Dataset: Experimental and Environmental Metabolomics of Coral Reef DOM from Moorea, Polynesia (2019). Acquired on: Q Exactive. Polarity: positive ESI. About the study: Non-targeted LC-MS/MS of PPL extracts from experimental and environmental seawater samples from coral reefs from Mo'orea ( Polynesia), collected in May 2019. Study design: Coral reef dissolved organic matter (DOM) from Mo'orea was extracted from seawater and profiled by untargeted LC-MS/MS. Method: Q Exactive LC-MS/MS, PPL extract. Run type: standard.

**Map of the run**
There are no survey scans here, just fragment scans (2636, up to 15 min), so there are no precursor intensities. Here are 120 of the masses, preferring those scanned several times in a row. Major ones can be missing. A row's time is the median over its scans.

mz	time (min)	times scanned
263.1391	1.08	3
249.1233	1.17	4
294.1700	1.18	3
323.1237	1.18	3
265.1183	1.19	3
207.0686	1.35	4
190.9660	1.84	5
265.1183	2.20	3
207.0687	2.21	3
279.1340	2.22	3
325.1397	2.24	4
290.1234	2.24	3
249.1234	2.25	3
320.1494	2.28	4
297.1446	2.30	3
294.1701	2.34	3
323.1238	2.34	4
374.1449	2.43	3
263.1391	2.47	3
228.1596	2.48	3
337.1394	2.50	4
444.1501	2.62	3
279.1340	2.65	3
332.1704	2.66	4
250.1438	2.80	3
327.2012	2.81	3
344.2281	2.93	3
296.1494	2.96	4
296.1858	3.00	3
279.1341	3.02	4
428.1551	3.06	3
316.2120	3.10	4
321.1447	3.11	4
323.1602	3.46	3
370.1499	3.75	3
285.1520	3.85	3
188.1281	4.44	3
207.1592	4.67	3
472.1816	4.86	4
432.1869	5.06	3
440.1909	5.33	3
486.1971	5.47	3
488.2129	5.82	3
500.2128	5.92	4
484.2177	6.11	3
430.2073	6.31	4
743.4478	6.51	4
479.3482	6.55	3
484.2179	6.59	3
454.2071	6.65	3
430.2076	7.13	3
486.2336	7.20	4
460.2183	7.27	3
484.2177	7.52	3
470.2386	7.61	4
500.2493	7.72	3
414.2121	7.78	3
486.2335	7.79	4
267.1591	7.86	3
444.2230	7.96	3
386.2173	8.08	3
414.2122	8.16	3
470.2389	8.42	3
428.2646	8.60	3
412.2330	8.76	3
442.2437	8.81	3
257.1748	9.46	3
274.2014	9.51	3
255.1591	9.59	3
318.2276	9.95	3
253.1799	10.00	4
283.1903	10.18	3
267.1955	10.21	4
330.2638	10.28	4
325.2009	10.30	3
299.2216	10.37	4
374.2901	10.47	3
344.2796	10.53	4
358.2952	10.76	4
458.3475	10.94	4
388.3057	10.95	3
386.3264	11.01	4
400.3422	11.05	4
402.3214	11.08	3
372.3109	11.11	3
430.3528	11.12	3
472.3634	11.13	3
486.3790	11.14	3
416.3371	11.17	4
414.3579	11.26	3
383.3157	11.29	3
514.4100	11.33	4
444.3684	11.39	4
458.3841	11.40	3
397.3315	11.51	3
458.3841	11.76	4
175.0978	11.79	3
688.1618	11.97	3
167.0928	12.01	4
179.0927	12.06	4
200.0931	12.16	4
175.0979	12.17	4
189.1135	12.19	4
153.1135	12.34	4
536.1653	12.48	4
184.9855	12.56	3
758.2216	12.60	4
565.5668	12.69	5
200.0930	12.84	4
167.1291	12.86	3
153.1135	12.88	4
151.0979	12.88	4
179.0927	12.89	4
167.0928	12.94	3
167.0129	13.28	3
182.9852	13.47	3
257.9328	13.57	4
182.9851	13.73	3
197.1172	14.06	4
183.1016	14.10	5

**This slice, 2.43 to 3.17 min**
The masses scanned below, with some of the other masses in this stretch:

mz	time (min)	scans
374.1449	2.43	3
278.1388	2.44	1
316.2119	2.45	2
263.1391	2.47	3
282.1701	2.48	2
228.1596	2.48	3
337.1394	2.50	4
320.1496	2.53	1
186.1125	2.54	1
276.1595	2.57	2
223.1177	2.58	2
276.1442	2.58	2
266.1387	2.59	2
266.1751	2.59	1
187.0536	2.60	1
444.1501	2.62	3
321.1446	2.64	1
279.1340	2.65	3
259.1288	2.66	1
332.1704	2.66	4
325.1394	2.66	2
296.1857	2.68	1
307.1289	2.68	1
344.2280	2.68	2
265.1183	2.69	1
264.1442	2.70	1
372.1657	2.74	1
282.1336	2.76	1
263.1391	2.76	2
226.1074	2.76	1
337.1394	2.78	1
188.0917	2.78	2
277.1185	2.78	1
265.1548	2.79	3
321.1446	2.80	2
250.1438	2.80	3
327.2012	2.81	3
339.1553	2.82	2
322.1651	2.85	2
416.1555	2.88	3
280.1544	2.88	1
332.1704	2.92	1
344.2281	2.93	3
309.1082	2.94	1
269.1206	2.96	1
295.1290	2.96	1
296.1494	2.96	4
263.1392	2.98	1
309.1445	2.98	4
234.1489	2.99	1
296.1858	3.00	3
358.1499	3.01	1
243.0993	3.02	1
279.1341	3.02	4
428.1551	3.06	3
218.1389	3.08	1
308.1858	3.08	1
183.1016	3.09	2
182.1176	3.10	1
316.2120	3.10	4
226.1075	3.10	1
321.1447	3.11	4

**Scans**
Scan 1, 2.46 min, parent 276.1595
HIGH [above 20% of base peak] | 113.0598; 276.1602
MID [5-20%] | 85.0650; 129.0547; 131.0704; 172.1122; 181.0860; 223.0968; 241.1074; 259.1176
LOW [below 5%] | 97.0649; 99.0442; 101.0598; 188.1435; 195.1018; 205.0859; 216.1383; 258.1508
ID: Ion formula C16H22NO3+; adduct and structure open.
Peaks: 85.0650: C5H9O+ (loss of C11H13NO2); 97.0649: C6H9O+ (loss of C10H13NO2); 99.0442: C5H7O2+ (loss of C11H15NO); 101.0598: C5H9O2+ (loss of C11H13NO); 113.0598: C6H9O2+ (loss of C10H13NO); 129.0547: C6H9O3+ (loss of C10H13N); 131.0704: C6H11O3+ (loss of C10H11N); 172.1122: C12H14N+ (loss of C4H8O3); 181.0860: C10H13O3+ (loss of C6H9N); 188.1435: C13H18N+ (loss of C3H4O3); 195.1018: C11H15O3+ (loss of C5H7N); 205.0859: C12H13O3+ (loss of C4H9N); 216.1383: C14H18NO+ (loss of C2H4O2); 276.1602: C16H22NO3+ precursor

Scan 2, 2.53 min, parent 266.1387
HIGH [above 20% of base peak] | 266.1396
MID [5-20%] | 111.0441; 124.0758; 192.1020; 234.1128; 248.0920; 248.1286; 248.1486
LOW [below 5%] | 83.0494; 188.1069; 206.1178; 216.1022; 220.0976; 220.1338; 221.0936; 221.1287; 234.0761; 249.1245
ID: Ion formula C14H20NO4+; adduct and structure open.
Peaks: 83.0494: C5H7O+ (loss of C9H13NO3); 111.0441: C6H7O2+ (loss of C8H13NO2); 124.0758: C7H10NO+ (loss of C7H10O3); 188.1069: C12H14NO+ (loss of C2H6O3); 192.1020: C11H14NO2+ (loss of C3H6O2); 206.1178: C12H16NO2+ (loss of C2H4O2); 216.1022: C13H14NO2+; 220.0976: C12H14NO3+ (loss of C2H6O); 220.1338: C13H18NO2+ (loss of CH2O2); 234.1128: C13H16NO3+ (loss of CH4O); 248.1286: C14H18NO3+ (loss of H2O); 266.1396: C14H20NO4+ precursor

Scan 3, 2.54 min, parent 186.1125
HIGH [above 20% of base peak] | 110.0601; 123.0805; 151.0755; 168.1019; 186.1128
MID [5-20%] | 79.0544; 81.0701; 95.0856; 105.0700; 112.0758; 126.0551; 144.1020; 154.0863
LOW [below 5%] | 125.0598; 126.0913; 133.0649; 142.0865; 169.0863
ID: Ion formula C9H16NO3+; adduct and structure open.
Peaks: 79.0544: C6H7+ (loss of C3H9NO3); 81.0701: C6H9+ (loss of C3H7NO3); 95.0856: C7H11+ (loss of C2H5NO3); 105.0700: C8H9+; 110.0601: C6H8NO+ (loss of C3H8O2); 112.0758: C6H10NO+ (loss of C3H6O2); 123.0805: C8H11O+ (loss of CH5NO2); 125.0598: C7H9O2+ (loss of C2H7NO); 126.0551: C6H8NO2+ (loss of C3H8O); 126.0913: C7H12NO+ (loss of C2H4O2); 133.0649: C9H9O+ (loss of 2 H2O + NH3); 142.0865: C7H12NO2+ (loss of C2H4O); 144.1020: C7H14NO2+ (loss of C2H2O); 151.0755: C9H11O2+ (loss of H2O + NH3); 154.0863: C8H12NO2+ (loss of CH4O); 168.1019: C9H14NO2+ (loss of H2O); 169.0863: C9H13O3+ (loss of NH3); 186.1128: C9H16NO3+ precursor

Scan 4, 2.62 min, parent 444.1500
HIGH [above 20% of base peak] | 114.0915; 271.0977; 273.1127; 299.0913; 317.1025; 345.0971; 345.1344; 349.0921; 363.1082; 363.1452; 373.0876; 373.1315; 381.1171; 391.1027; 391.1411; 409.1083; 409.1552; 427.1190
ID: Ion formula C19H26NO11+; adduct and structure open.
Peaks: 273.1127: C16H17O4+ (loss of C3H9NO7); 299.0913: C17H15O5+; 317.1025: C17H17O6+; 345.0971: C18H17O7+; 349.0921: C17H17O8+; 363.1082: C18H19O8+; 381.1171: C18H21O9+ (loss of CH5NO2); 391.1027: C19H19O9+ (loss of 2 H2O + NH3)

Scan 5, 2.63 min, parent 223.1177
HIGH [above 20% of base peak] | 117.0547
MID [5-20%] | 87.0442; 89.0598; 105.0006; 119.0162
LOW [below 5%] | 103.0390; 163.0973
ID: C9H19O6+; most likely C9H18O6 as [M+H]+. No structure assigned. Class: Carboxylic acids and derivatives.
Possible structures for C9H18O6 [M+H]+ (probability): methyl 2-[2-[2-(2-hydroxyethoxy)ethoxy]ethoxy]acetate, COC(=O)COCCOCCOCCO 0.22; 2-[2-(2-hydroxyethoxy)ethoxy]ethyl 2-methoxyacetate, COCC(=O)OCCOCCOCCO 0.12; other 0.66
Peaks: 87.0442: C4H7O2+ (loss of C5H12O4); 89.0598: C4H9O2+ (loss of C5H10O4); 117.0547: C5H9O3+ (loss of C4H10O3)

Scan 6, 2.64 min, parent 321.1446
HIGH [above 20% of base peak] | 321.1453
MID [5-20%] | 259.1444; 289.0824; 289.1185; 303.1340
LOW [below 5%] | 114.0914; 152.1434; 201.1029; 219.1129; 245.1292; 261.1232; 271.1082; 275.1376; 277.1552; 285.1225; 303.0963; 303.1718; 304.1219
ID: Ion formula C16H21N2O5+; adduct and structure open.
Peaks: 114.0914: C6H12NO+; 152.1434: C10H18N+ (loss of C6H3NO5); 201.1029: C12H13N2O+ (loss of C4H8O4); 219.1129: C12H15N2O2+ (loss of C4H6O3); 245.1292: C14H17N2O2+ (loss of C2H4O3); 259.1444: C15H19N2O2+ (loss of CH2O3); 261.1232: C14H17N2O3+ (loss of C2H4O2); 271.1082: C15H15N2O3+; 277.1552: C15H21N2O3+ (loss of CO2); 289.1185: C15H17N2O4+ (loss of CH4O); 303.1340: C16H19N2O4+ (loss of H2O); 321.1453: C16H21N2O5+ precursor

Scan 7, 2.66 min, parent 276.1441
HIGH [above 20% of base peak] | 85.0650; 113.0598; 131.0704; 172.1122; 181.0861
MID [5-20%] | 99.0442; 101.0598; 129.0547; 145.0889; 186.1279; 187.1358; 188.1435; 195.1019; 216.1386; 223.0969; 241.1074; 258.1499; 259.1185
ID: C12H22NO6+; most likely C12H18O6 as [M+NH4]+. No structure assigned.
Peaks: 85.0650: C5H9O+ (loss of C7H13NO5); 99.0442: C5H7O2+ (loss of C7H15NO4); 101.0598: C5H9O2+ (loss of C7H13NO4); 113.0598: C6H9O2+ (loss of C6H13NO4); 129.0547: C6H9O3+ (loss of C6H13NO3); 131.0704: C6H11O3+ (loss of C6H11NO3); 181.0861: C10H13O3+; 195.1019: C11H15O3+; 223.0969: C12H15O4+ (loss of 2 H2O + NH3); 241.1074: C12H17O5+ (loss of H2O + NH3); 259.1185: C12H19O6+ (loss of NH3)

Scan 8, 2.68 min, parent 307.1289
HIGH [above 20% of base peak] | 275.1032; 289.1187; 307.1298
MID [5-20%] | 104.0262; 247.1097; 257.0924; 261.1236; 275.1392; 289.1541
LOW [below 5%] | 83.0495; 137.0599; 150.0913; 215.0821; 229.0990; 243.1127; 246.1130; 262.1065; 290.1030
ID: Ion formula C15H19N2O5+; adduct and structure open.
Peaks: 83.0495: C5H7O+; 104.0262: C7H4O+•; 137.0599: C8H9O2+ (loss of C7H10N2O3); 150.0913: C9H12NO+ (loss of C6H7NO4); 215.0821: C12H11N2O2+ (loss of C3H8O3); 243.1127: C14H15N2O2+ (loss of CH2O2 + H2O); 246.1130: C14H16NO3+ (loss of CH3NO2); 257.0924: C14H13N2O3+; 261.1236: C14H17N2O3+ (loss of CH2O2); 275.1032: C14H15N2O4+ (loss of CH4O); 289.1187: C15H17N2O4+ (loss of H2O); 290.1030: C15H16NO5+ (loss of NH3); 307.1298: C15H19N2O5+ precursor

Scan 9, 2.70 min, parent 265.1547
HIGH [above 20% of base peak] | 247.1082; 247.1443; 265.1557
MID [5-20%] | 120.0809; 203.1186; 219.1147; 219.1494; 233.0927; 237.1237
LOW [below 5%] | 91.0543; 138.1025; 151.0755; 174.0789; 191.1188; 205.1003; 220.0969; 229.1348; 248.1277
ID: C14H21N2O3+; most likely C14H20N2O3 as [M+H]+. No structure assigned. Class: Carboxylic acids and derivatives.
Peaks: 91.0543: C7H7+ (loss of C7H14N2O3); 120.0809: C8H10N+ (loss of C6H11NO3); 151.0755: C9H11O2+ (loss of C5H10N2O); 191.1188: C11H15N2O+ (loss of C3H6O2); 203.1186: C12H15N2O+ (loss of C2H6O2); 219.1494: C13H19N2O+ (loss of CH2O2); 220.0969: C12H14NO3+ (loss of C2H7N); 237.1237: C12H17N2O3+ (loss of C2H4); 247.1443: C14H19N2O2+ (loss of H2O); 248.1277: C14H18NO3+ (loss of NH3); 265.1557: C14H21N2O3+ precursor

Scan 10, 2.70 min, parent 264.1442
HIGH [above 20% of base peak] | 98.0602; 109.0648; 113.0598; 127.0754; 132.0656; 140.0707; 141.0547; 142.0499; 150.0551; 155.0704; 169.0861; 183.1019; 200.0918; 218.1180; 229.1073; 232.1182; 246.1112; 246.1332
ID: C11H22NO6+; most likely C11H21NO6 as [M+H]+. No structure assigned.
Peaks: 98.0602: C5H8NO+ (loss of C6H14O5); 109.0648: C7H9O+; 113.0598: C6H9O2+ (loss of C5H13NO4); 127.0754: C7H11O2+ (loss of C4H11NO4); 132.0656: C5H10NO3+ (loss of C6H12O3); 140.0707: C7H10NO2+; 141.0547: C7H9O3+; 142.0499: C6H8NO3+; 150.0551: C8H8NO2+; 155.0704: C8H11O3+; 169.0861: C9H13O3+; 183.1019: C10H15O3+; 200.0918: C9H14NO4+; 229.1073: C11H17O5+ (loss of H2O + NH3); 232.1182: C10H18NO5+ (loss of CH4O); 246.1332: C11H20NO5+ (loss of H2O)

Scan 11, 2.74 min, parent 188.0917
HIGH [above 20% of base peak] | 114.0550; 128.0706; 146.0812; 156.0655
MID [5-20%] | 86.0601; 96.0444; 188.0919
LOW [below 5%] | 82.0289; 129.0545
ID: Ion formula C8H14NO4+; adduct and structure open.
Peaks: 82.0289: C4H4NO+ (loss of C4H10O3); 86.0601: C4H8NO+ (loss of C4H6O3); 96.0444: C5H6NO+ (loss of C3H8O3); 114.0550: C5H8NO2+ (loss of C3H6O2); 128.0706: C6H10NO2+ (loss of C2H4O2); 146.0812: C6H12NO3+ (loss of C2H2O); 156.0655: C7H10NO3+ (loss of CH4O); 188.0919: C8H14NO4+ precursor

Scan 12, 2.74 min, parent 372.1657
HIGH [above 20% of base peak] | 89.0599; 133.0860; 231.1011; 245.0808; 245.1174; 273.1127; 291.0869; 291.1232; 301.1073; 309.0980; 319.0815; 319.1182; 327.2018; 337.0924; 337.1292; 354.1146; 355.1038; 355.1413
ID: Ion formula C17H26NO8+; adduct and structure open.
Peaks: 89.0599: C4H9O2+; 133.0860: C6H13O3+; 231.1011: C14H15O3+; 245.0808: C14H13O4+; 245.1174: C15H17O3+; 273.1127: C16H17O4+; 291.0869: C15H15O6+; 291.1232: C16H19O5+; 301.1073: C17H17O5+; 309.0980: C15H17O7+; 319.1182: C17H19O6+ (loss of 2 H2O + NH3); 337.1292: C17H21O7+ (loss of H2O + NH3)

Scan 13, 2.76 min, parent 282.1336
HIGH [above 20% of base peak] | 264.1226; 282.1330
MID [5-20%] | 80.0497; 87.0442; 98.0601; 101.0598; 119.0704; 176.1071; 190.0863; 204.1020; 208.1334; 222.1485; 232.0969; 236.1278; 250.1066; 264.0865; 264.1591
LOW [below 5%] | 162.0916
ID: C14H20NO5+; most likely C14H19NO5 as [M+H]+. No structure assigned.
Peaks: 80.0497: C5H6N+; 87.0442: C4H7O2+ (loss of C10H13NO3); 98.0601: C5H8NO+ (loss of C9H12O4); 101.0598: C5H9O2+ (loss of C9H11NO3); 119.0704: C5H11O3+ (loss of C9H9NO2); 162.0916: C10H12NO+ (loss of C4H8O4); 176.1071: C11H14NO+ (loss of C3H6O4); 190.0863: C11H12NO2+ (loss of C3H8O3); 204.1020: C12H14NO2+ (loss of C2H6O3); 208.1334: C12H18NO2+ (loss of C2H2O3); 232.0969: C13H14NO3+; 236.1278: C13H18NO3+ (loss of CH2O2); 250.1066: C13H16NO4+ (loss of CH4O); 264.1226: C14H18NO4+ (loss of H2O); 282.1330: C14H20NO5+ precursor

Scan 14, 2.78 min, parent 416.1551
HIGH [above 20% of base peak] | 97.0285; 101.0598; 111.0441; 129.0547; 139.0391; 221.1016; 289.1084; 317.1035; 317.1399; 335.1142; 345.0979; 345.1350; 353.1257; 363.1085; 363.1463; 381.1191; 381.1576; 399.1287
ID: C18H26NO10+; most likely C18H22O10 as [M+NH4]+. No structure assigned.
Peaks: 97.0285: C5H5O2+; 101.0598: C5H9O2+; 111.0441: C6H7O2+; 129.0547: C6H9O3+; 139.0391: C7H7O3+; 221.1016: C9H17O6+ (loss of C9H9NO4); 345.0979: C18H17O7+; 363.1085: C18H19O8+ (loss of 2 H2O + NH3); 381.1191: C18H21O9+ (loss of H2O + NH3); 399.1287: C18H23O10+ (loss of NH3)

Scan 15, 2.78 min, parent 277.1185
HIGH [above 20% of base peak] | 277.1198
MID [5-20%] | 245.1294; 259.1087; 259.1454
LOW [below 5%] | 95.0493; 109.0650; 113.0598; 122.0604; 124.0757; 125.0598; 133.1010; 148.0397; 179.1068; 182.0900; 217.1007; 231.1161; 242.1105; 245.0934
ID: C14H17N2O4+; most likely C14H16N2O4 as [M+H]+. No structure assigned.
Peaks: 95.0493: C6H7O+ (loss of C8H10N2O3); 109.0650: C7H9O+ (loss of C7H8N2O3); 113.0598: C6H9O2+ (loss of C8H8N2O2); 122.0604: C7H8NO+ (loss of C7H9NO3); 124.0757: C7H10NO+ (loss of C7H7NO3); 125.0598: C7H9O2+ (loss of C7H8N2O2); 133.1010: C10H13+ (loss of C4H4N2O4); 148.0397: C8H6NO2+ (loss of C6H11NO2); 179.1068: C11H15O2+ (loss of C3H2N2O2); 259.1087: C14H15N2O3+ (loss of H2O); 277.1198: C14H17N2O4+ precursor

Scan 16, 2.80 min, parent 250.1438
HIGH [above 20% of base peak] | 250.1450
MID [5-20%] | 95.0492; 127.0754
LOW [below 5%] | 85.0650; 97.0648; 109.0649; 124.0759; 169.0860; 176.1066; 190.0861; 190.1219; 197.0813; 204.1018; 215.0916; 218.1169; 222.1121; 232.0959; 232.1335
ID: Ion formula C14H20NO3+; adduct and structure open.
Peaks: 85.0650: C5H9O+ (loss of C9H11NO2); 95.0492: C6H7O+ (loss of C8H13NO2); 97.0648: C6H9O+ (loss of C8H11NO2); 109.0649: C7H9O+ (loss of C7H11NO2); 124.0759: C7H10NO+ (loss of C7H10O2); 127.0754: C7H11O2+ (loss of C7H9NO); 169.0860: C9H13O3+ (loss of C5H7N); 176.1066: C11H14NO+ (loss of C3H6O2); 190.0861: C11H12NO2+ (loss of C3H8O); 190.1219: C12H16NO+ (loss of C2H4O2); 204.1018: C12H14NO2+ (loss of C2H6O); 218.1169: C13H16NO2+ (loss of CH4O); 222.1121: C12H16NO3+ (loss of C2H4); 232.1335: C14H18NO2+ (loss of H2O); 250.1450: C14H20NO3+ precursor

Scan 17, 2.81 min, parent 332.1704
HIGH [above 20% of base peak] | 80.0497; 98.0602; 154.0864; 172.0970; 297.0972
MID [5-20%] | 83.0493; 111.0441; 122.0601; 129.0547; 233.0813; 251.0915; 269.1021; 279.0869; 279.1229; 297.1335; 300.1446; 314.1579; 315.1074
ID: Ion formula C15H26NO7+; adduct and structure open.
Peaks: 80.0497: C5H6N+; 83.0493: C5H7O+; 98.0602: C5H8NO+; 111.0441: C6H7O2+; 122.0601: C7H8NO+; 129.0547: C6H9O3+; 154.0864: C8H12NO2+ (loss of C7H14O5); 172.0970: C8H14NO3+ (loss of C7H12O4); 233.0813: C13H13O4+; 251.0915: C13H15O5+; 269.1021: C13H17O6+; 279.1229: C15H19O5+ (loss of 2 H2O + NH3); 297.1335: C15H21O6+ (loss of H2O + NH3); 300.1446: C14H22NO6+ (loss of CH4O)

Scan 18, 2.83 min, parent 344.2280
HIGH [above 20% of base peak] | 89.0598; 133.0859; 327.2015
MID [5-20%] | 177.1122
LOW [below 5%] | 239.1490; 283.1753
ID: heptaethylene glycol, OCCOCCOCCOCCOCCOCCOCCO; C14H30O8, [M+NH4]+. No standard was run. Class: Organooxygen compounds.
Possible structures for C14H30O8 [M+NH4]+ (probability): heptaethylene glycol, OCCOCCOCCOCCOCCOCCOCCO 0.96; other 0.04
Peaks: 89.0598: C4H9O2+ (*CCOCCO); 133.0859: C6H13O3+ (*CCOCCOCCO); 177.1122: C8H17O4+ (*CCOCCOCCOCCO); 327.2015: C14H31O8+ (loss of NH3)

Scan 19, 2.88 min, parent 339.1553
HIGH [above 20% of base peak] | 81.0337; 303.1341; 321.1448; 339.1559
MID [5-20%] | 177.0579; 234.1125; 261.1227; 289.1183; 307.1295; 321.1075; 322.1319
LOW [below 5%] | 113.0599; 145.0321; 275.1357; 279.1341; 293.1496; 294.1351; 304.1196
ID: Tentative composition C16H23N2O6+.
Peaks: 81.0337: C5H5O+; 113.0599: C6H9O2+; 177.0579: C13H7N+•; 234.1125: C13H16NO3+ (loss of C3H7NO3); 261.1227: C14H17N2O3+ (loss of C2H6O3); 279.1341: C14H19N2O4+ (loss of C2H4O2); 289.1183: C15H17N2O4+; 293.1496: C15H21N2O4+ (loss of CH2O2); 303.1341: C16H19N2O4+ (loss of 2 H2O); 307.1295: C15H19N2O5+ (loss of CH4O); 321.1448: C16H21N2O5+ (loss of H2O); 339.1559: C16H23N2O6+ precursor

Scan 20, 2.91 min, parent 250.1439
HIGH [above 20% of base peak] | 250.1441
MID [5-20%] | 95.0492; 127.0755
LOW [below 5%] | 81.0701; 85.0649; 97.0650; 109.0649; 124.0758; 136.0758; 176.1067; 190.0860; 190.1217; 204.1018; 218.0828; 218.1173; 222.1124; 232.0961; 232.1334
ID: Ion formula C14H20NO3+; adduct and structure open.
Peaks: 81.0701: C6H9+ (loss of C8H11NO3); 85.0649: C5H9O+ (loss of C9H11NO2); 95.0492: C6H7O+ (loss of C8H13NO2); 109.0649: C7H9O+ (loss of C7H11NO2); 124.0758: C7H10NO+ (loss of C7H10O2); 127.0755: C7H11O2+ (loss of C7H9NO); 176.1067: C11H14NO+ (loss of C3H6O2); 190.0860: C11H12NO2+ (loss of C3H8O); 204.1018: C12H14NO2+ (loss of C2H6O); 218.1173: C13H16NO2+ (loss of CH4O); 222.1124: C12H16NO3+ (loss of C2H4); 232.1334: C14H18NO2+ (loss of H2O); 250.1441: C14H20NO3+ precursor

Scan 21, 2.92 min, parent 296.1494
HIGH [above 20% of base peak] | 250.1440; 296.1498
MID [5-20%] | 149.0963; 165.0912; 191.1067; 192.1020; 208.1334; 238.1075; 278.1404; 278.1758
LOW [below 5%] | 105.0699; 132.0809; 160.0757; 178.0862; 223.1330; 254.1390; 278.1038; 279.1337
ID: C15H22NO5+; most likely C15H21NO5 as [M+H]+. No structure assigned.
Peaks: 105.0699: C8H9+ (loss of C7H13NO5); 132.0809: C9H10N+ (loss of C6H12O5); 149.0963: C10H13O+ (loss of C5H9NO4); 160.0757: C10H10NO+ (loss of C5H12O4); 165.0912: C10H13O2+ (loss of C5H9NO3); 178.0862: C10H12NO2+ (loss of C5H10O3); 191.1067: C12H15O2+ (loss of C3H7NO3); 192.1020: C11H14NO2+ (loss of C4H8O3); 208.1334: C12H18NO2+ (loss of C3H4O3); 223.1330: C13H19O3+ (loss of C2H3NO2); 238.1075: C12H16NO4+ (loss of C3H6O); 250.1440: C14H20NO3+ (loss of CH2O2); 254.1390: C13H20NO4+ (loss of C2H2O); 296.1498: C15H22NO5+ precursor

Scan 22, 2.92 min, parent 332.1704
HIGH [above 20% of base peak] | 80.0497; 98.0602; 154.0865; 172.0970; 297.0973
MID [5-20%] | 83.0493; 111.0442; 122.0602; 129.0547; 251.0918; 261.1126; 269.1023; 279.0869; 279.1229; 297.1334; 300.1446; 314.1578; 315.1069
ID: Ion formula C15H26NO7+; adduct and structure open.
Peaks: 80.0497: C5H6N+; 83.0493: C5H7O+; 98.0602: C5H8NO+; 111.0442: C6H7O2+; 122.0602: C7H8NO+; 129.0547: C6H9O3+; 154.0865: C8H12NO2+ (loss of C7H14O5); 172.0970: C8H14NO3+ (loss of C7H12O4); 251.0918: C13H15O5+; 261.1126: C15H17O4+; 269.1023: C13H17O6+; 279.1229: C15H19O5+ (loss of 2 H2O + NH3); 297.1334: C15H21O6+ (loss of H2O + NH3); 300.1446: C14H22NO6+ (loss of CH4O)

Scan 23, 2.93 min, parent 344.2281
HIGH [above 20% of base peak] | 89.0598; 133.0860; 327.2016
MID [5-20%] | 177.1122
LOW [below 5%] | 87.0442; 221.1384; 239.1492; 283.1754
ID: heptaethylene glycol, OCCOCCOCCOCCOCCOCCOCCO; C14H30O8, [M+NH4]+. No standard was run. Class: Organooxygen compounds.
Possible structures for C14H30O8 [M+NH4]+ (probability): heptaethylene glycol, OCCOCCOCCOCCOCCOCCOCCO 0.96; other 0.04
Peaks: 89.0598: C4H9O2+ (*CCOCCO); 133.0860: C6H13O3+ (*CCOCCOCCO); 177.1122: C8H17O4+ (*CCOCCOCCOCCO); 327.2016: C14H31O8+ (loss of NH3)

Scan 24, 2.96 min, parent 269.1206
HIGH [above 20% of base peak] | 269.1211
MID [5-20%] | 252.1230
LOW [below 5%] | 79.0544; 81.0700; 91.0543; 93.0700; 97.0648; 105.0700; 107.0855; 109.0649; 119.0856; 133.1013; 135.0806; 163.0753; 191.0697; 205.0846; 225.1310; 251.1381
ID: Neutral losses: CO2 to 225.1310. Small ions: 135.0806 C9H11O+, 133.1013 C10H13+, 119.0856 C9H11+, 109.0649 C7H9O+, 107.0855 C8H11+, 105.0700 C8H9+, 97.0648 C6H9O+, 93.0700 C7H9+, 91.0543 C7H7+, 81.0700 C6H9+, 79.0544 C6H7+. Possible markers: 91.0543 (benzyl or tropylium). No formula scored well. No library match.

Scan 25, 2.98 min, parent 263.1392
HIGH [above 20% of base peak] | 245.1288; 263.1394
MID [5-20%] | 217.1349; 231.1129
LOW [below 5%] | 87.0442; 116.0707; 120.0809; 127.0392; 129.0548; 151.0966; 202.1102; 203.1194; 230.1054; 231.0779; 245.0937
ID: Ion formula C14H19N2O3+; adduct and structure open.
Peaks: 87.0442: C4H7O2+ (loss of C10H12N2O); 116.0707: C5H10NO2+ (loss of C9H9NO); 120.0809: C8H10N+ (loss of C6H9NO3); 127.0392: C6H7O3+ (loss of C8H12N2); 129.0548: C6H9O3+ (loss of C8H10N2); 231.1129: C13H15N2O2+ (loss of CH4O); 245.1288: C14H17N2O2+ (loss of H2O); 263.1394: C14H19N2O3+ precursor

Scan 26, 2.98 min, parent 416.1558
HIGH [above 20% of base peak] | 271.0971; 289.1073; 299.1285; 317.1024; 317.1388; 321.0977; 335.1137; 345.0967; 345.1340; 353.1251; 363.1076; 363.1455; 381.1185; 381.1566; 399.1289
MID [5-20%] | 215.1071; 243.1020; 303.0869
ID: C18H26NO10+; most likely C18H22O10 as [M+NH4]+. No structure assigned.
Peaks: 215.1071: C14H15O2+; 243.1020: C15H15O3+; 271.0971: C16H15O4+; 289.1073: C16H17O5+; 303.0869: C16H15O6+; 317.1024: C17H17O6+; 321.0977: C16H17O7+; 335.1137: C17H19O7+; 345.0967: C18H17O7+; 363.1076: C18H19O8+ (loss of 2 H2O + NH3); 381.1185: C18H21O9+ (loss of H2O + NH3); 399.1289: C18H23O10+ (loss of NH3)

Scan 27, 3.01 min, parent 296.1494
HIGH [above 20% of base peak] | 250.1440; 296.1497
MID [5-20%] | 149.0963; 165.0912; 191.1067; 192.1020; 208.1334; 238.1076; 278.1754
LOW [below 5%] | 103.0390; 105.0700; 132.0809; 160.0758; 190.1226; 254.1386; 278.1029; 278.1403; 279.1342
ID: C15H22NO5+; most likely C15H21NO5 as [M+H]+. No structure assigned.
Peaks: 103.0390: C4H7O3+ (loss of C11H15NO2); 105.0700: C8H9+ (loss of C7H13NO5); 132.0809: C9H10N+ (loss of C6H12O5); 149.0963: C10H13O+ (loss of C5H9NO4); 160.0758: C10H10NO+ (loss of C5H12O4); 165.0912: C10H13O2+ (loss of C5H9NO3); 190.1226: C12H16NO+ (loss of C3H6O4); 191.1067: C12H15O2+ (loss of C3H7NO3); 192.1020: C11H14NO2+ (loss of C4H8O3); 208.1334: C12H18NO2+ (loss of C3H4O3); 238.1076: C12H16NO4+ (loss of C3H6O); 250.1440: C14H20NO3+ (loss of CH2O2); 254.1386: C13H20NO4+ (loss of C2H2O); 296.1497: C15H22NO5+ precursor

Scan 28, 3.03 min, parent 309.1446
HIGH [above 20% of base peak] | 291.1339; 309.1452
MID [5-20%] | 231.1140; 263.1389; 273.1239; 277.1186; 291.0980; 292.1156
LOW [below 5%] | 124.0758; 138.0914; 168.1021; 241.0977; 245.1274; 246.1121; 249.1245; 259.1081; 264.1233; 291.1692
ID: Ion formula C15H21N2O5+; adduct and structure open.
Peaks: 124.0758: C7H10NO+ (loss of C8H11NO4); 138.0914: C8H12NO+ (loss of C7H9NO4); 168.1021: C9H14NO2+ (loss of C6H7NO3); 241.0977: C14H13N2O2+; 246.1121: C14H16NO3+ (loss of CH5NO2); 249.1245: C13H17N2O3+ (loss of C2H4O2); 259.1081: C14H15N2O3+; 263.1389: C14H19N2O3+ (loss of CH2O2); 264.1233: C14H18NO4+ (loss of CH3NO); 273.1239: C15H17N2O3+ (loss of 2 H2O); 277.1186: C14H17N2O4+ (loss of CH4O); 291.1339: C15H19N2O4+ (loss of H2O); 309.1452: C15H21N2O5+ precursor

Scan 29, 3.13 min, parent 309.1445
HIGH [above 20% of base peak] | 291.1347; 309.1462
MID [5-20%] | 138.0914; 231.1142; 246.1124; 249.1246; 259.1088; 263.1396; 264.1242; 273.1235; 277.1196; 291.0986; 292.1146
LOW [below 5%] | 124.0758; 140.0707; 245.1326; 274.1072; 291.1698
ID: Ion formula C15H21N2O5+; adduct and structure open.
Peaks: 124.0758: C7H10NO+ (loss of C8H11NO4); 138.0914: C8H12NO+ (loss of C7H9NO4); 140.0707: C7H10NO2+ (loss of C8H11NO3); 246.1124: C14H16NO3+ (loss of CH5NO2); 259.1088: C14H15N2O3+; 263.1396: C14H19N2O3+ (loss of CH2O2); 264.1242: C14H18NO4+ (loss of CH3NO); 273.1235: C15H17N2O3+ (loss of 2 H2O); 274.1072: C15H16NO4+ (loss of H2O + NH3); 291.1347: C15H19N2O4+ (loss of H2O); 309.1462: C15H21N2O5+ precursor

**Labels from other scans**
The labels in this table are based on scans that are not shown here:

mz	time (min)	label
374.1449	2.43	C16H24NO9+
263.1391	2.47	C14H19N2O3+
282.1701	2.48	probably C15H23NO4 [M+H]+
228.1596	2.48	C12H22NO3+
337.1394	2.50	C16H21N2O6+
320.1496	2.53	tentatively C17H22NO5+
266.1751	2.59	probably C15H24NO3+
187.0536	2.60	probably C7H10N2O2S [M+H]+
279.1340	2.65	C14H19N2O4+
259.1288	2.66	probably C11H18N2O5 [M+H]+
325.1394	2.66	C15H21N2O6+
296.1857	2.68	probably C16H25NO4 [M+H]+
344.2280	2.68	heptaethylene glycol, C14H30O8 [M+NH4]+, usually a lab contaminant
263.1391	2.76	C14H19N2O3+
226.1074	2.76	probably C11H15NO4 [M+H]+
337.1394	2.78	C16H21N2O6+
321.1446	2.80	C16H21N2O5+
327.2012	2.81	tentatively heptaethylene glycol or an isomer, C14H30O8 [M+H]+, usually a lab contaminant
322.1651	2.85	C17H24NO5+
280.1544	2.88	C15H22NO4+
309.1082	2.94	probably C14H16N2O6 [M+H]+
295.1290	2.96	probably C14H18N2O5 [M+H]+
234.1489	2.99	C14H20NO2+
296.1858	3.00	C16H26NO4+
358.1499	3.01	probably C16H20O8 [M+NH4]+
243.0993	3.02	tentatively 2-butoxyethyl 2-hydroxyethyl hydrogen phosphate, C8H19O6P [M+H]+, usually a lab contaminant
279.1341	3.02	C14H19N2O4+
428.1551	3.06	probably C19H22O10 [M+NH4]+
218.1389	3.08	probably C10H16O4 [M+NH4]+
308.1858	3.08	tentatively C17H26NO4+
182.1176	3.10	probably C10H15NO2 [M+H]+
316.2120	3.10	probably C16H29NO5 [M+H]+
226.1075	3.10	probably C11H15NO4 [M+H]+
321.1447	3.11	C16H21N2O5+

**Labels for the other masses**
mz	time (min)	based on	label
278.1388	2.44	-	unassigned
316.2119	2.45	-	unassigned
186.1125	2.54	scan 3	C9H16NO3+
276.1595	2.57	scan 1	C16H22NO3+
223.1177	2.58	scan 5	probably C9H18O6 [M+H]+
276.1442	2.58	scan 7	probably C12H18O6 [M+NH4]+
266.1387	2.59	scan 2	C14H20NO4+
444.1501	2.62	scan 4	C19H26NO11+
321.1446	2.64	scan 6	C16H21N2O5+
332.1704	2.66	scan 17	C15H26NO7+
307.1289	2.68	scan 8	C15H19N2O5+
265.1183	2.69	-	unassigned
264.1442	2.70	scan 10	probably C11H21NO6 [M+H]+
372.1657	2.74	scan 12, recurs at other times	C17H26NO8+ (perhaps background, or a peak's tail)
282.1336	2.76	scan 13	probably C14H19NO5 [M+H]+
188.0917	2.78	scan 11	C8H14NO4+
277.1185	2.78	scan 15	probably C14H16N2O4 [M+H]+
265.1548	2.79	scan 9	probably C14H20N2O3 [M+H]+
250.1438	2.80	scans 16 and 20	C14H20NO3+
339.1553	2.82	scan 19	tentatively C16H23N2O6+
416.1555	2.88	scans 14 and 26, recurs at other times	probably C18H22O10 [M+NH4]+ (perhaps background, or a peak's tail)
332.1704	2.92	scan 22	C15H26NO7+
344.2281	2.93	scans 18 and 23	heptaethylene glycol, C14H30O8 [M+NH4]+, usually a lab contaminant
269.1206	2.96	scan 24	unassigned
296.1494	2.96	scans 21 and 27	probably C15H21NO5 [M+H]+
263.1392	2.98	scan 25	C14H19N2O3+
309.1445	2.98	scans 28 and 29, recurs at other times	C15H21N2O5+ (perhaps background, or a peak's tail)
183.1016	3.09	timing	probably [M+H-H2O]+ of the molecule that gives 218.1389 (C10H16O4)

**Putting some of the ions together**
- At 3.08 min, 2 masses probably come from one molecule, C10H16O4: 218.1389 [M+NH4]+ and 183.1016 [M+H-H2O]+.